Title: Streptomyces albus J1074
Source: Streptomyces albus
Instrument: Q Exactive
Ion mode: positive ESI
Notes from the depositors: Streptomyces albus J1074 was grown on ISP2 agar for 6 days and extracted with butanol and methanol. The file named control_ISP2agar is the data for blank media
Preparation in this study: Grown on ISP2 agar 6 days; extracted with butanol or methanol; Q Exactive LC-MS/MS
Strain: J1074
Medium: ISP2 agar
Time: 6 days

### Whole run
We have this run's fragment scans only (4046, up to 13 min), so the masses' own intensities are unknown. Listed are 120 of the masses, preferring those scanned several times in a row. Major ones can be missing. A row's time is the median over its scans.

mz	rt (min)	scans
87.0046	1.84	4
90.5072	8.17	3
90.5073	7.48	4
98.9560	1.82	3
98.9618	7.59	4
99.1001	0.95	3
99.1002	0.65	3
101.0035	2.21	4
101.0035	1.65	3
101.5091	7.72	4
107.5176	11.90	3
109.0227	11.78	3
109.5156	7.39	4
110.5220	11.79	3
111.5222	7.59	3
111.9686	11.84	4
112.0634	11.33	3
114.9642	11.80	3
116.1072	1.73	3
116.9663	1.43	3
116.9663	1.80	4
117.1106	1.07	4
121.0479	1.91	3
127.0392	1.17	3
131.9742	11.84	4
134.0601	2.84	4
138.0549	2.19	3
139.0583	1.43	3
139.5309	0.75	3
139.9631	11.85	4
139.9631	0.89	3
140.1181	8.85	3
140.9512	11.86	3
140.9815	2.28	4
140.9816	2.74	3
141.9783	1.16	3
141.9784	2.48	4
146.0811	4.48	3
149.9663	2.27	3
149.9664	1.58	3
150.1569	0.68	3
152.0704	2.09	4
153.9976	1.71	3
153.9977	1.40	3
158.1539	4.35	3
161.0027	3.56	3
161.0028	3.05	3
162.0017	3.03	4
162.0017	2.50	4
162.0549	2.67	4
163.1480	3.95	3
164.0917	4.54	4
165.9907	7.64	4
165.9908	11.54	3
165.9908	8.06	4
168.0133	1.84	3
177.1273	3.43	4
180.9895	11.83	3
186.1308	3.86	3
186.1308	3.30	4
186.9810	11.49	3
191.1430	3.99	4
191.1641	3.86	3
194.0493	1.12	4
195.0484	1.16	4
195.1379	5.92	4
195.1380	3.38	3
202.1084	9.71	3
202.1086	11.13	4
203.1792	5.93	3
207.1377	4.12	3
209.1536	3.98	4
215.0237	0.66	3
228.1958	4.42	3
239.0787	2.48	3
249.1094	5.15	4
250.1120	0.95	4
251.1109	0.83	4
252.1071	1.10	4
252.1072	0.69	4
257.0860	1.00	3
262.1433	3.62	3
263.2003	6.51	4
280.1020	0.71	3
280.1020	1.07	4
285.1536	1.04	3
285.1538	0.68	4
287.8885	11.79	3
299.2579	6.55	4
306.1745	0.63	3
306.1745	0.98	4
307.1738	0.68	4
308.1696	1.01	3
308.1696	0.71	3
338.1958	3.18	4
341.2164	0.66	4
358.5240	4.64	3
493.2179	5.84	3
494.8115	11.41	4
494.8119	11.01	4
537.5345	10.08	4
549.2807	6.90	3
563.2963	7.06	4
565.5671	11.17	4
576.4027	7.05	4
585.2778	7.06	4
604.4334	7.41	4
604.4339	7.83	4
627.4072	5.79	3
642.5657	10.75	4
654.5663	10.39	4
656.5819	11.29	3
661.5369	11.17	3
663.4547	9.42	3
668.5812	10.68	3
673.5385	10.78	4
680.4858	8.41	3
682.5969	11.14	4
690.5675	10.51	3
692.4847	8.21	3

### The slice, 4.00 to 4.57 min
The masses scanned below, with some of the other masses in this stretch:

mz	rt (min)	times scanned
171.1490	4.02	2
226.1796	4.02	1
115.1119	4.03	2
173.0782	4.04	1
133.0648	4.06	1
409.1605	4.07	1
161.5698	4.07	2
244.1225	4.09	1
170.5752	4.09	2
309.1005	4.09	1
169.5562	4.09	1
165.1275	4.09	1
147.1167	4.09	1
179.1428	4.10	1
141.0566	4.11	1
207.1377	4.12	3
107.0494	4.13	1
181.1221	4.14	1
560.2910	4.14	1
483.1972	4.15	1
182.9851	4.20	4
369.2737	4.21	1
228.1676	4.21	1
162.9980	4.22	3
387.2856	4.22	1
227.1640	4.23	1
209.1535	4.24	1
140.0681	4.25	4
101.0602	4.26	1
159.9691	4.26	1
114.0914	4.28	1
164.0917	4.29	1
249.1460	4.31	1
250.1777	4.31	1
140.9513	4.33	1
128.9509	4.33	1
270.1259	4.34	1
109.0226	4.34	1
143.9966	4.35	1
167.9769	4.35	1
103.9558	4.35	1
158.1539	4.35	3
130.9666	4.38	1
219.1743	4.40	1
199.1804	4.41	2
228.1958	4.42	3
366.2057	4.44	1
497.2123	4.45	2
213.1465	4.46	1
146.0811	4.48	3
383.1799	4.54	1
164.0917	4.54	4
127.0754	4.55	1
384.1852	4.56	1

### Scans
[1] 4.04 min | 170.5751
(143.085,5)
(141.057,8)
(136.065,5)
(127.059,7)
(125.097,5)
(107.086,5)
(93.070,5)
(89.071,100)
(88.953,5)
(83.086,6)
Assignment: No annotation.

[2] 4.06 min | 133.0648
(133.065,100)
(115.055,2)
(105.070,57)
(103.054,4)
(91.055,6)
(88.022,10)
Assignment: Ion formula C9H9O+; adduct and structure open. Estimated probability 1.00.
Peak assignments: m/z 91.055 C7H7+ loss of C2H2O; m/z 103.054 C8H7+ loss of CH2O; m/z 105.070 C8H9+ loss of CO; m/z 133.065 C9H9O+ precursor

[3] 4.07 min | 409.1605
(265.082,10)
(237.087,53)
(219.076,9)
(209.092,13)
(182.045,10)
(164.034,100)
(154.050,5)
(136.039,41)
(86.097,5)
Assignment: Tentatively CCC1C(=O)OC(C)C(NC(=O)c2cccc(NC=O)c2O)C(=O)OC(C)C1O (C19H24N2O8, [M+H]+). Estimated probability 0.63. Class: Benzene and substituted derivatives.
Candidates for C19H24N2O8 [M+H]+, with the chance of each: CCC1C(=O)OC(C)C(NC(=O)c2cccc(NC=O)c2O)C(=O)OC(C)C1O, p=0.63; CCC1OC(=O)C(NC(=O)c2cccc(NC=O)c2O)C(C)OC(=O)C(C)C1O (in silico), p=0.03; not listed, p=0.34
Peak assignments: m/z 86.097 C5H12N+; m/z 136.039 C7H6NO2+; m/z 154.050 C7H8NO3+; m/z 164.034 C8H6NO3+; m/z 182.045 C8H8NO4+; m/z 209.092 C10H13N2O3+; m/z 219.076 C11H11N2O3+; m/z 237.087 C11H13N2O4+; m/z 265.082 C12H13N2O5+

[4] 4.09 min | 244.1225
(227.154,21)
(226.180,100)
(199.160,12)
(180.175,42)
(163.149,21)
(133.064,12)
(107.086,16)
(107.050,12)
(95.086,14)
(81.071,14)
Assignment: Small ions: 107.086 C8H11+, 107.050 C7H7O+, 95.086 C7H11+, 81.071 C6H9+.

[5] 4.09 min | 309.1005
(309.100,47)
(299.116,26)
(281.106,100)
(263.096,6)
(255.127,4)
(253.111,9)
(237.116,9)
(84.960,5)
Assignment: Likely metal adduct ion. Estimated probability 0.64.

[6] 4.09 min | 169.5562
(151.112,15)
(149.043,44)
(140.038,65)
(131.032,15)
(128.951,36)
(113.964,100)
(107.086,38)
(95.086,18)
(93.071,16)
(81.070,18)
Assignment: Not annotated.

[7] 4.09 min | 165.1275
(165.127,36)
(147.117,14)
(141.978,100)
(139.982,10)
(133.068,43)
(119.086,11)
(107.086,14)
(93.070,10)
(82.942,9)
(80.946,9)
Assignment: Best ion formula, uncertain: C11H17O+. Much of the strong signal is not assigned to this ion.

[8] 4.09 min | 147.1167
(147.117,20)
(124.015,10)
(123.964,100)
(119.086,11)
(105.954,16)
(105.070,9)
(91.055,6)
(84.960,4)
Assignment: Best ion formula, uncertain: C11H15+. Much of the strong signal is not assigned to this ion.

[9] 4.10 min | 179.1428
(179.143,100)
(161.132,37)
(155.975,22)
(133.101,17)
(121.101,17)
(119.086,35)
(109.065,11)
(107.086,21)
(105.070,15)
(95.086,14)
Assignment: Ion formula C12H19O+; adduct and structure open. Estimated probability 1.00.
Peak assignments: m/z 95.086 C7H11+ loss of C5H8O; m/z 105.070 C8H9+ loss of C4H10O; m/z 107.086 C8H11+ loss of C4H8O; m/z 109.065 C7H9O+ loss of C5H10; m/z 119.086 C9H11+ loss of C3H8O; m/z 121.101 C9H13+ loss of C3H6O; m/z 133.101 C10H13+ loss of C2H6O; m/z 161.132 C12H17+ loss of H2O; m/z 179.143 C12H19O+ precursor

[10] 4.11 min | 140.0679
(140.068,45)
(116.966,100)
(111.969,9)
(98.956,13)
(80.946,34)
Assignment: Likely inorganic or metal-containing ion. Estimated probability 0.80.

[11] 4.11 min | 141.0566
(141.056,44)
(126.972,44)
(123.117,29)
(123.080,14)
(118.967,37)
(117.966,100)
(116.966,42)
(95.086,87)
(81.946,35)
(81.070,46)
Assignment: Small ions: 81.070 C6H9+.

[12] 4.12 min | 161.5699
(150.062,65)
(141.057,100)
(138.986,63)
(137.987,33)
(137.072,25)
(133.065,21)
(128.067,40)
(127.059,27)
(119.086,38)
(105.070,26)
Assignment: Unknown.

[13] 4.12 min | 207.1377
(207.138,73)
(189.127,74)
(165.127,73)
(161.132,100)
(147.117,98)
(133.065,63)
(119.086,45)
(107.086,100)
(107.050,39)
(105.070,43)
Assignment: Ion formula C13H19O2+; adduct and structure open. Estimated probability 1.00.
Peak assignments: m/z 105.070 C8H9+; m/z 107.050 C7H7O+; m/z 107.086 C8H11+; m/z 119.086 C9H11+ loss of C4H8O2; m/z 133.065 C9H9O+ loss of C4H10O; m/z 147.117 C11H15+ loss of C2H4O2; m/z 161.132 C12H17+ loss of CH2O2; m/z 165.127 C11H17O+ loss of C2H2O; m/z 189.127 C13H17O+ loss of H2O; m/z 207.138 C13H19O2+ precursor

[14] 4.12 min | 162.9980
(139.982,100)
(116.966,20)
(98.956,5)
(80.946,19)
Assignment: Likely inorganic or metal-containing ion. Estimated probability 0.80.

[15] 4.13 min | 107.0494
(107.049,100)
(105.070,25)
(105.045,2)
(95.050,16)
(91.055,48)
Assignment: Ion formula C7H7O+; adduct and structure open.

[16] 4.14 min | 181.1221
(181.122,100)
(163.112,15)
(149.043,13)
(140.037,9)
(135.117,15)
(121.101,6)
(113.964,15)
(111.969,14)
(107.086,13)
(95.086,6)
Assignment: C11H17O2+; most likely C11H16O2 as [M+H]+. No structure assigned. Estimated probability 0.80.
Candidates for C11H16O2 [M+H]+, with the chance of each: Dihydroactinidiolide, CC1(C)CCCC2(C)OC(=O)C=C12, p=0.33; 5-(but-3-en-1-yl)-3-propylfuran-2(5H)-one, C=CCCC1C=C(CCC)C(=O)O1, p=0.04; 7E,10-undecadien-4-olide, C=CCC=CCCC1CCC(=O)O1, p=0.04; not listed, p=0.59
Peak assignments: m/z 95.086 C7H11+ loss of C4H6O2; m/z 107.086 C8H11+ loss of C3H6O2; m/z 121.101 C9H13+ loss of C2H4O2; m/z 135.117 C10H15+ loss of CH2O2; m/z 163.112 C11H15O+ loss of H2O; m/z 181.122 C11H17O2+ precursor

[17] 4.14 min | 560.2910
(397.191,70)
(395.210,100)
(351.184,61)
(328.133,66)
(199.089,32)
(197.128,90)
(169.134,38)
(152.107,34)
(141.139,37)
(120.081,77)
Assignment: Small ions: 169.134 C9H17N2O+, 141.139 C8H17N2+, 120.081 C8H10N+. Possible markers: 120.081 (phenylalanine immonium).

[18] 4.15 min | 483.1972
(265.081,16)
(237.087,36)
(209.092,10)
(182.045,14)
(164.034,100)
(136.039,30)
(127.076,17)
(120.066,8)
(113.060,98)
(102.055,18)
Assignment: Ion formula C22H31N2O10+; adduct and structure open. Estimated probability 0.97.
Peak assignments: m/z 102.055 C4H8NO2+; m/z 113.060 C6H9O2+; m/z 120.066 C4H10NO3+; m/z 127.076 C7H11O2+; m/z 136.039 C7H6NO2+; m/z 164.034 C8H6NO3+; m/z 182.045 C8H8NO4+; m/z 209.092 C10H13N2O3+; m/z 237.087 C11H13N2O4+

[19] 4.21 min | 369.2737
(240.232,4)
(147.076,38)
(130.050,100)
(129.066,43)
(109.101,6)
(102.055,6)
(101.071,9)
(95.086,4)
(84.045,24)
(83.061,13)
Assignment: C20H37N2O4+; most likely C20H36N2O4 as [M+H]+. No structure assigned. Estimated probability 0.96. Class: Carboxylic acids and derivatives.
Peak assignments: m/z 83.061 C4H7N2+; m/z 84.045 C4H6NO+; m/z 95.086 C7H11+; m/z 101.071 C4H9N2O+; m/z 102.055 C4H8NO2+; m/z 109.101 C8H13+; m/z 129.066 C5H9N2O2+; m/z 130.050 C5H8NO3+; m/z 147.076 C5H11N2O3+

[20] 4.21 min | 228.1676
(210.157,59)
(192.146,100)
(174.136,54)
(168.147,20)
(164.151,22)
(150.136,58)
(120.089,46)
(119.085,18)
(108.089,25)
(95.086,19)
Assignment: Ion formula C13H23O3+; adduct and structure open. The selected precursor is its M+1 isotope peak.

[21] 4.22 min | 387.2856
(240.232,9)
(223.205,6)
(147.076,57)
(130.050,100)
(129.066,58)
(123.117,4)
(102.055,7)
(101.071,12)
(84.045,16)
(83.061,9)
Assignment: C20H39N2O5+; most likely C20H38N2O5 as [M+H]+. No structure assigned. Estimated probability 1.00. Class: Carboxylic acids and derivatives.
Peak assignments: m/z 83.061 C4H7N2+; m/z 84.045 C4H6NO+; m/z 101.071 C4H9N2O+; m/z 102.055 C4H8NO2+; m/z 123.117 C9H15+; m/z 129.066 C5H9N2O2+; m/z 130.050 C5H8NO3+; m/z 147.076 C5H11N2O3+; m/z 240.232 C15H30NO+

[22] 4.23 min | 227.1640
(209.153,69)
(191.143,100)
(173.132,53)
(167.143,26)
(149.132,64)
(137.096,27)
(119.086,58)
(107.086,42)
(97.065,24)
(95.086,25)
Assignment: C13H23O3+; most likely C13H22O3 as [M+H]+. No structure assigned. Estimated probability 0.79.
Peak assignments: m/z 95.086 C7H11+; m/z 97.065 C6H9O+; m/z 107.086 C8H11+; m/z 119.086 C9H11+; m/z 137.096 C9H13O+ loss of C4H10O2; m/z 149.132 C11H17+ loss of C2H6O3; m/z 167.143 C11H19O+ loss of C2H4O2; m/z 173.132 C13H17+ loss of 3 H2O; m/z 191.143 C13H19O+ loss of 2 H2O; m/z 209.153 C13H21O2+ loss of H2O

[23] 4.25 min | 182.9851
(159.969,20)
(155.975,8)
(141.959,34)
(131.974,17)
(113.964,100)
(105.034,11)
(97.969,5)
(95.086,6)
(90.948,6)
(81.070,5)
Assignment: Likely inorganic or metal-containing ion. Estimated probability 0.80.

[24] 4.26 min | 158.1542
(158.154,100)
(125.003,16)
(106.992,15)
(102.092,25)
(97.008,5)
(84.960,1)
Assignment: C9H20NO+; most likely C9H19NO as [M+H]+. No structure assigned.

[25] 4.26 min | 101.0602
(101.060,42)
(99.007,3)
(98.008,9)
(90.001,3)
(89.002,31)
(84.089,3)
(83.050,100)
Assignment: C5H9O2+; most likely C5H8O2 as [M+H]+. No structure assigned. Estimated probability 0.87.
Candidates for C5H8O2 [M+H]+, with the chance of each: Glutaraldehyde, O=CCCCC=O, p=0.14; 3,3-Dimethylacrylic acid, CC(C)=CC(=O)O, p=0.03; not listed, p=0.83
Peak assignments: m/z 83.050 C5H7O+ loss of H2O; m/z 101.060 C5H9O2+ precursor

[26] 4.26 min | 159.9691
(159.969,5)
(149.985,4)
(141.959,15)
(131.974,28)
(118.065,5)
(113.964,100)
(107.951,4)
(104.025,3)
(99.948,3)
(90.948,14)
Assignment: Likely inorganic or metal-containing ion. Estimated probability 0.80.

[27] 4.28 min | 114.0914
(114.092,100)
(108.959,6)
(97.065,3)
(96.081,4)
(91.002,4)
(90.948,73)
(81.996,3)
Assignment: Best ion formula, uncertain: C6H12NO+. A better scan would help confirm this.

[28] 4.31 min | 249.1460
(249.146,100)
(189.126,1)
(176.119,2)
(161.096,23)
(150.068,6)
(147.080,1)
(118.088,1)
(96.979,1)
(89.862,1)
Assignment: Comes out with scan 22, and the two masses fit one molecule, C13H22O3, as [M+H]+ there and [M+Na]+ here. [M+Na]+ of C13H22O3; probably Methyl dihydrojasmonate, CCCCCC1C(=O)CCC1CC(=O)OC or a near isomer. Estimated probability 0.73.
Candidates for C13H22O3 [M+Na]+, with the chance of each: Methyl dihydrojasmonate, CCCCCC1C(=O)CCC1CC(=O)OC, p=0.30; not listed, p=0.70
Peak assignments: m/z 161.096 C11H13O+; m/z 249.146 C13H22NaO3+ precursor

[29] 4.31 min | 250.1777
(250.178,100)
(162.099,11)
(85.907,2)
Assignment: Ion formula C13H25NNaO2+; adduct and structure open. This ion alone may not settle the call.

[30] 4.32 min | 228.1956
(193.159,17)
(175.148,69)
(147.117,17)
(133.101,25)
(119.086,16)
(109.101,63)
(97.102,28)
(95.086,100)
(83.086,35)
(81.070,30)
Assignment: Ion formula C13H26NO2+; adduct and structure open. Estimated probability 1.00. Class: Fatty Acyls.
Peak assignments: m/z 81.070 C6H9+; m/z 83.086 C6H11+; m/z 95.086 C7H11+; m/z 97.102 C7H13+; m/z 109.101 C8H13+; m/z 119.086 C9H11+; m/z 133.101 C10H13+; m/z 147.117 C11H15+; m/z 175.148 C13H19+ loss of 2 H2O + NH3; m/z 193.159 C13H21O+ loss of H2O + NH3

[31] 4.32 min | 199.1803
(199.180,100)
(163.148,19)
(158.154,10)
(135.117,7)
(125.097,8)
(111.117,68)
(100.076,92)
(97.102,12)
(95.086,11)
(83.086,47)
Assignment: Ion formula C11H23N2O+; adduct and structure open. This ion alone may not settle the call. Estimated probability 0.97.
Peak assignments: m/z 83.086 C6H11+; m/z 95.086 C7H11+; m/z 97.102 C7H13+; m/z 100.076 C5H10NO+ loss of C6H13N; m/z 111.117 C8H15+ loss of C3H8N2O; m/z 125.097 C8H13O+ loss of C3H10N2; m/z 135.117 C10H15+; m/z 158.154 C9H20NO+ loss of C2H3N; m/z 199.180 C11H23N2O+ precursor

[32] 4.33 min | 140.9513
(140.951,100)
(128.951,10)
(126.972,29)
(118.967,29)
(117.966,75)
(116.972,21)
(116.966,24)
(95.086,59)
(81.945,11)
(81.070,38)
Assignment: Unassigned.

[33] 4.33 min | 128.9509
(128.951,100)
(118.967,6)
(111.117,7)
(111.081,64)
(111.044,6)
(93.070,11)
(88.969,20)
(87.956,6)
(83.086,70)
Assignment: Unknown.

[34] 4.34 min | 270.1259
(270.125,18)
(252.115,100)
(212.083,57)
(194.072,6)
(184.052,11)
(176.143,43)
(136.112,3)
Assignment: Tentatively CCc1cccc(C)c1N(C(=O)CCl)C(C)CO (C14H20ClNO2, [M+H]+). Estimated probability 0.68. Class: Benzene and substituted derivatives.
Candidates for C14H20ClNO2 [M+H]+, with the chance of each: CCc1cccc(C)c1N(C(=O)CCl)C(C)CO, p=0.68; not listed, p=0.32
Peak assignments: m/z 176.143 C12H18N+ loss of C2H3ClO2; m/z 184.052 C9H11ClNO+ loss of C5H10O; m/z 212.083 C11H15ClNO+ loss of C3H6O; m/z 252.115 C14H19ClNO+ loss of H2O; m/z 270.125 C14H21ClNO2+ precursor

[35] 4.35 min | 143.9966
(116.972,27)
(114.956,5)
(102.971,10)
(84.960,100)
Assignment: Likely inorganic or metal-containing ion. Estimated probability 0.80.

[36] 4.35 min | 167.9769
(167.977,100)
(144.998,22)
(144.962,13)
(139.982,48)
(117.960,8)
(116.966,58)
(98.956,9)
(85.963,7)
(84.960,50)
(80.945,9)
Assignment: Likely inorganic or metal-containing ion. Estimated probability 0.80.

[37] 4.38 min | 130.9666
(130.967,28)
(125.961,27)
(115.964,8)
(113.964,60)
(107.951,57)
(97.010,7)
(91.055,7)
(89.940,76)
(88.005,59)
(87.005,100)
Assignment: Likely inorganic or metal-containing ion. Estimated probability 0.80.

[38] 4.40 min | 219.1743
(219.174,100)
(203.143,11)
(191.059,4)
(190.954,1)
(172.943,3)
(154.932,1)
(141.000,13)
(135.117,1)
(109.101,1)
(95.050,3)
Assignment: Ion formula C15H23O+; adduct and structure open.

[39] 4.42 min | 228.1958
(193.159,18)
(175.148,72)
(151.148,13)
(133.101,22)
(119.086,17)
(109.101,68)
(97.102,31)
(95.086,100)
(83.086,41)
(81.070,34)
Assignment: Ion formula C13H26NO2+; adduct and structure open. Estimated probability 1.00. Class: Fatty Acyls.
Peak assignments: m/z 81.070 C6H9+; m/z 83.086 C6H11+; m/z 95.086 C7H11+; m/z 97.102 C7H13+; m/z 109.101 C8H13+; m/z 119.086 C9H11+; m/z 133.101 C10H13+; m/z 151.148 C11H19+ loss of C2H7NO2; m/z 175.148 C13H19+ loss of 2 H2O + NH3; m/z 193.159 C13H21O+ loss of H2O + NH3

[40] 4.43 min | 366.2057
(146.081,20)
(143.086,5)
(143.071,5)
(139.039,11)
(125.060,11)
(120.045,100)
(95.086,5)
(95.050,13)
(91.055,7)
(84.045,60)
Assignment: Candidate ion formulas, none certain: C23H28NO3+, score 0.78. Under C23H28NO3+: fragments: 146.081 C6H12NO3+, 143.086 C11H11+, 143.071 C7H11O3+, 139.039 C7H7O3+, 125.060 C7H9O2+, 120.045 C7H6NO+, 95.086 C7H11+, 95.050 C6H7O+, 91.055 C7H7+, 84.045 C4H6NO+.

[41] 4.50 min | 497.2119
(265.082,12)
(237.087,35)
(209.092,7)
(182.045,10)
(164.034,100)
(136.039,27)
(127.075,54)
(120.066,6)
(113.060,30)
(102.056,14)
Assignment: C23H33N2O10+; most likely C23H32N2O10 as [M+H]+. No structure assigned. Estimated probability 0.96. Class: Benzene and substituted derivatives.
Peak assignments: m/z 102.056 C4H8NO2+; m/z 113.060 C6H9O2+; m/z 120.066 C4H10NO3+; m/z 127.075 C7H11O2+; m/z 136.039 C7H6NO2+; m/z 164.034 C8H6NO3+; m/z 182.045 C8H8NO4+; m/z 209.092 C10H13N2O3+; m/z 237.087 C11H13N2O4+; m/z 265.082 C12H13N2O5+

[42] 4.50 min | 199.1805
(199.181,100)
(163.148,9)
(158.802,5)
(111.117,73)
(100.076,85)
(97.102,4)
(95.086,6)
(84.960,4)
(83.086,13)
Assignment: Best ion formula, uncertain: C11H23N2O+. This ion alone may not settle the call. Estimated probability 0.81.
Peak assignments: m/z 83.086 C6H11+; m/z 95.086 C7H11+; m/z 97.102 C7H13+; m/z 100.076 C5H10NO+ loss of C6H13N; m/z 111.117 C8H15+ loss of C3H8N2O; m/z 199.181 C11H23N2O+ precursor

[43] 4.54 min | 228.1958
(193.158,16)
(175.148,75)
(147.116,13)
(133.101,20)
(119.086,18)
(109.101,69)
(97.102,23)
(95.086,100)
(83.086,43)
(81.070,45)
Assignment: Ion formula C13H26NO2+; adduct and structure open. Estimated probability 1.00. Class: Fatty Acyls.
Peak assignments: m/z 81.070 C6H9+; m/z 83.086 C6H11+; m/z 95.086 C7H11+; m/z 97.102 C7H13+; m/z 109.101 C8H13+; m/z 119.086 C9H11+; m/z 133.101 C10H13+; m/z 147.116 C11H15+; m/z 175.148 C13H19+ loss of 2 H2O + NH3; m/z 193.158 C13H21O+ loss of H2O + NH3

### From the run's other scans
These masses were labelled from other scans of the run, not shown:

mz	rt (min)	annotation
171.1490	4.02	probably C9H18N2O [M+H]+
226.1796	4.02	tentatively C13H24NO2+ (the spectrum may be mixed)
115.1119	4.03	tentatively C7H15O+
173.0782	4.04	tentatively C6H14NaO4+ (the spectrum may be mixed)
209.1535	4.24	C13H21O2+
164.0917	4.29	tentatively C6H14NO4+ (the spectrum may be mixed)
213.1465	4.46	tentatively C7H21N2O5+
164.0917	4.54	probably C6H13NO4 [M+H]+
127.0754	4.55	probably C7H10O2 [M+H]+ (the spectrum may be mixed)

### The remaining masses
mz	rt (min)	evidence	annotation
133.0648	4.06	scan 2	C9H9O+
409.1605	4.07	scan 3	tentatively CCC1C(=O)OC(C)C(NC(=O)c2cccc(NC=O)c2O)C(=O)OC(C)C1O, C19H24N2O8 [M+H]+
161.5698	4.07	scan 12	unknown
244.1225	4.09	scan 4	unknown
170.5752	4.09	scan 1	unknown
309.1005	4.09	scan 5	probably a metal adduct ion
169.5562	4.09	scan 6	unknown
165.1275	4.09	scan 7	tentatively C11H17O+ (the spectrum may be mixed)
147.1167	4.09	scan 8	tentatively C11H15+ (the spectrum may be mixed)
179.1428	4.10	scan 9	C12H19O+
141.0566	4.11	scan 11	unknown
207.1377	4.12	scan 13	C13H19O2+
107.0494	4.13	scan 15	probably C7H7O+
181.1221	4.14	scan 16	probably C11H16O2 [M+H]+
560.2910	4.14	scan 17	unknown
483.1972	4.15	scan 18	C22H31N2O10+
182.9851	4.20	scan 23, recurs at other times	probably an inorganic or metal-containing ion (perhaps background, or a peak's tail)
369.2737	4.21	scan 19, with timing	probably [M+H-H2O]+ of the molecule that gives 387.2856 (C20H38N2O5)
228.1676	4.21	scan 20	perhaps an isotope peak of C13H23O3+
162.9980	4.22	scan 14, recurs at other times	probably an inorganic or metal-containing ion (perhaps background, or a peak's tail)
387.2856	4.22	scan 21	probably C20H38N2O5 [M+H]+
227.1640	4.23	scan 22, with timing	probably [M+H]+ of the molecule that gives 249.1460 (likely Methyl dihydrojasmonate or an isomer)
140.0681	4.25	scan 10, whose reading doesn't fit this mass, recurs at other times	unknown (perhaps background, or a peak's tail)
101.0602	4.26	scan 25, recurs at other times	probably C5H8O2 [M+H]+ (perhaps background, or a peak's tail)
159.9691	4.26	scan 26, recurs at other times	probably an inorganic or metal-containing ion (perhaps background, or a peak's tail)
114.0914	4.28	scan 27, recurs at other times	tentatively C6H12NO+ (perhaps background, or a peak's tail)
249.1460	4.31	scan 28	likely Methyl dihydrojasmonate or an isomer, C13H22O3 [M+Na]+
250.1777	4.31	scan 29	probably C13H25NNaO2+
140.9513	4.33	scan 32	unknown
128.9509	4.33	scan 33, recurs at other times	unknown (perhaps background, or a peak's tail)
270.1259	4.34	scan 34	tentatively CCc1cccc(C)c1N(C(=O)CCl)C(C)CO, C14H20ClNO2 [M+H]+
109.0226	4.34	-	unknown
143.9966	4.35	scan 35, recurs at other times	probably an inorganic or metal-containing ion (perhaps background, or a peak's tail)
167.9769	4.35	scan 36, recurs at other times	probably an inorganic or metal-containing ion (perhaps background, or a peak's tail)
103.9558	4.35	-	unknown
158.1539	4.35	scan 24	probably C9H19NO [M+H]+
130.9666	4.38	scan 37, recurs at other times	probably an inorganic or metal-containing ion (perhaps background, or a peak's tail)
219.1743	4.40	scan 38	probably C15H23O+
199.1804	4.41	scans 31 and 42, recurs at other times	probably C11H23N2O+ (perhaps background, or a peak's tail)
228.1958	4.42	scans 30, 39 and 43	C13H26NO2+
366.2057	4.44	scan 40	unknown
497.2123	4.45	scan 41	probably C23H32N2O10 [M+H]+
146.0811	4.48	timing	probably [M+H-H2O]+ of the molecule that gives 164.0917 (C6H13NO4)
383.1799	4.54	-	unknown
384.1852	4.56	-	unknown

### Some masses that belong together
- At 4.22 min, 2 masses probably come from one molecule, C20H38N2O5: 387.2856 [M+H]+ and 369.2737 [M+H-H2O]+.
- At 4.31 min, 2 masses probably come from one molecule, likely Methyl dihydrojasmonate or an isomer (C13H22O3): 249.1460 [M+Na]+ and 227.1640 [M+H]+.
- At 4.54 min, 2 masses probably come from one molecule, C6H13NO4: 164.0917 [M+H]+ and 146.0811 [M+H-H2O]+.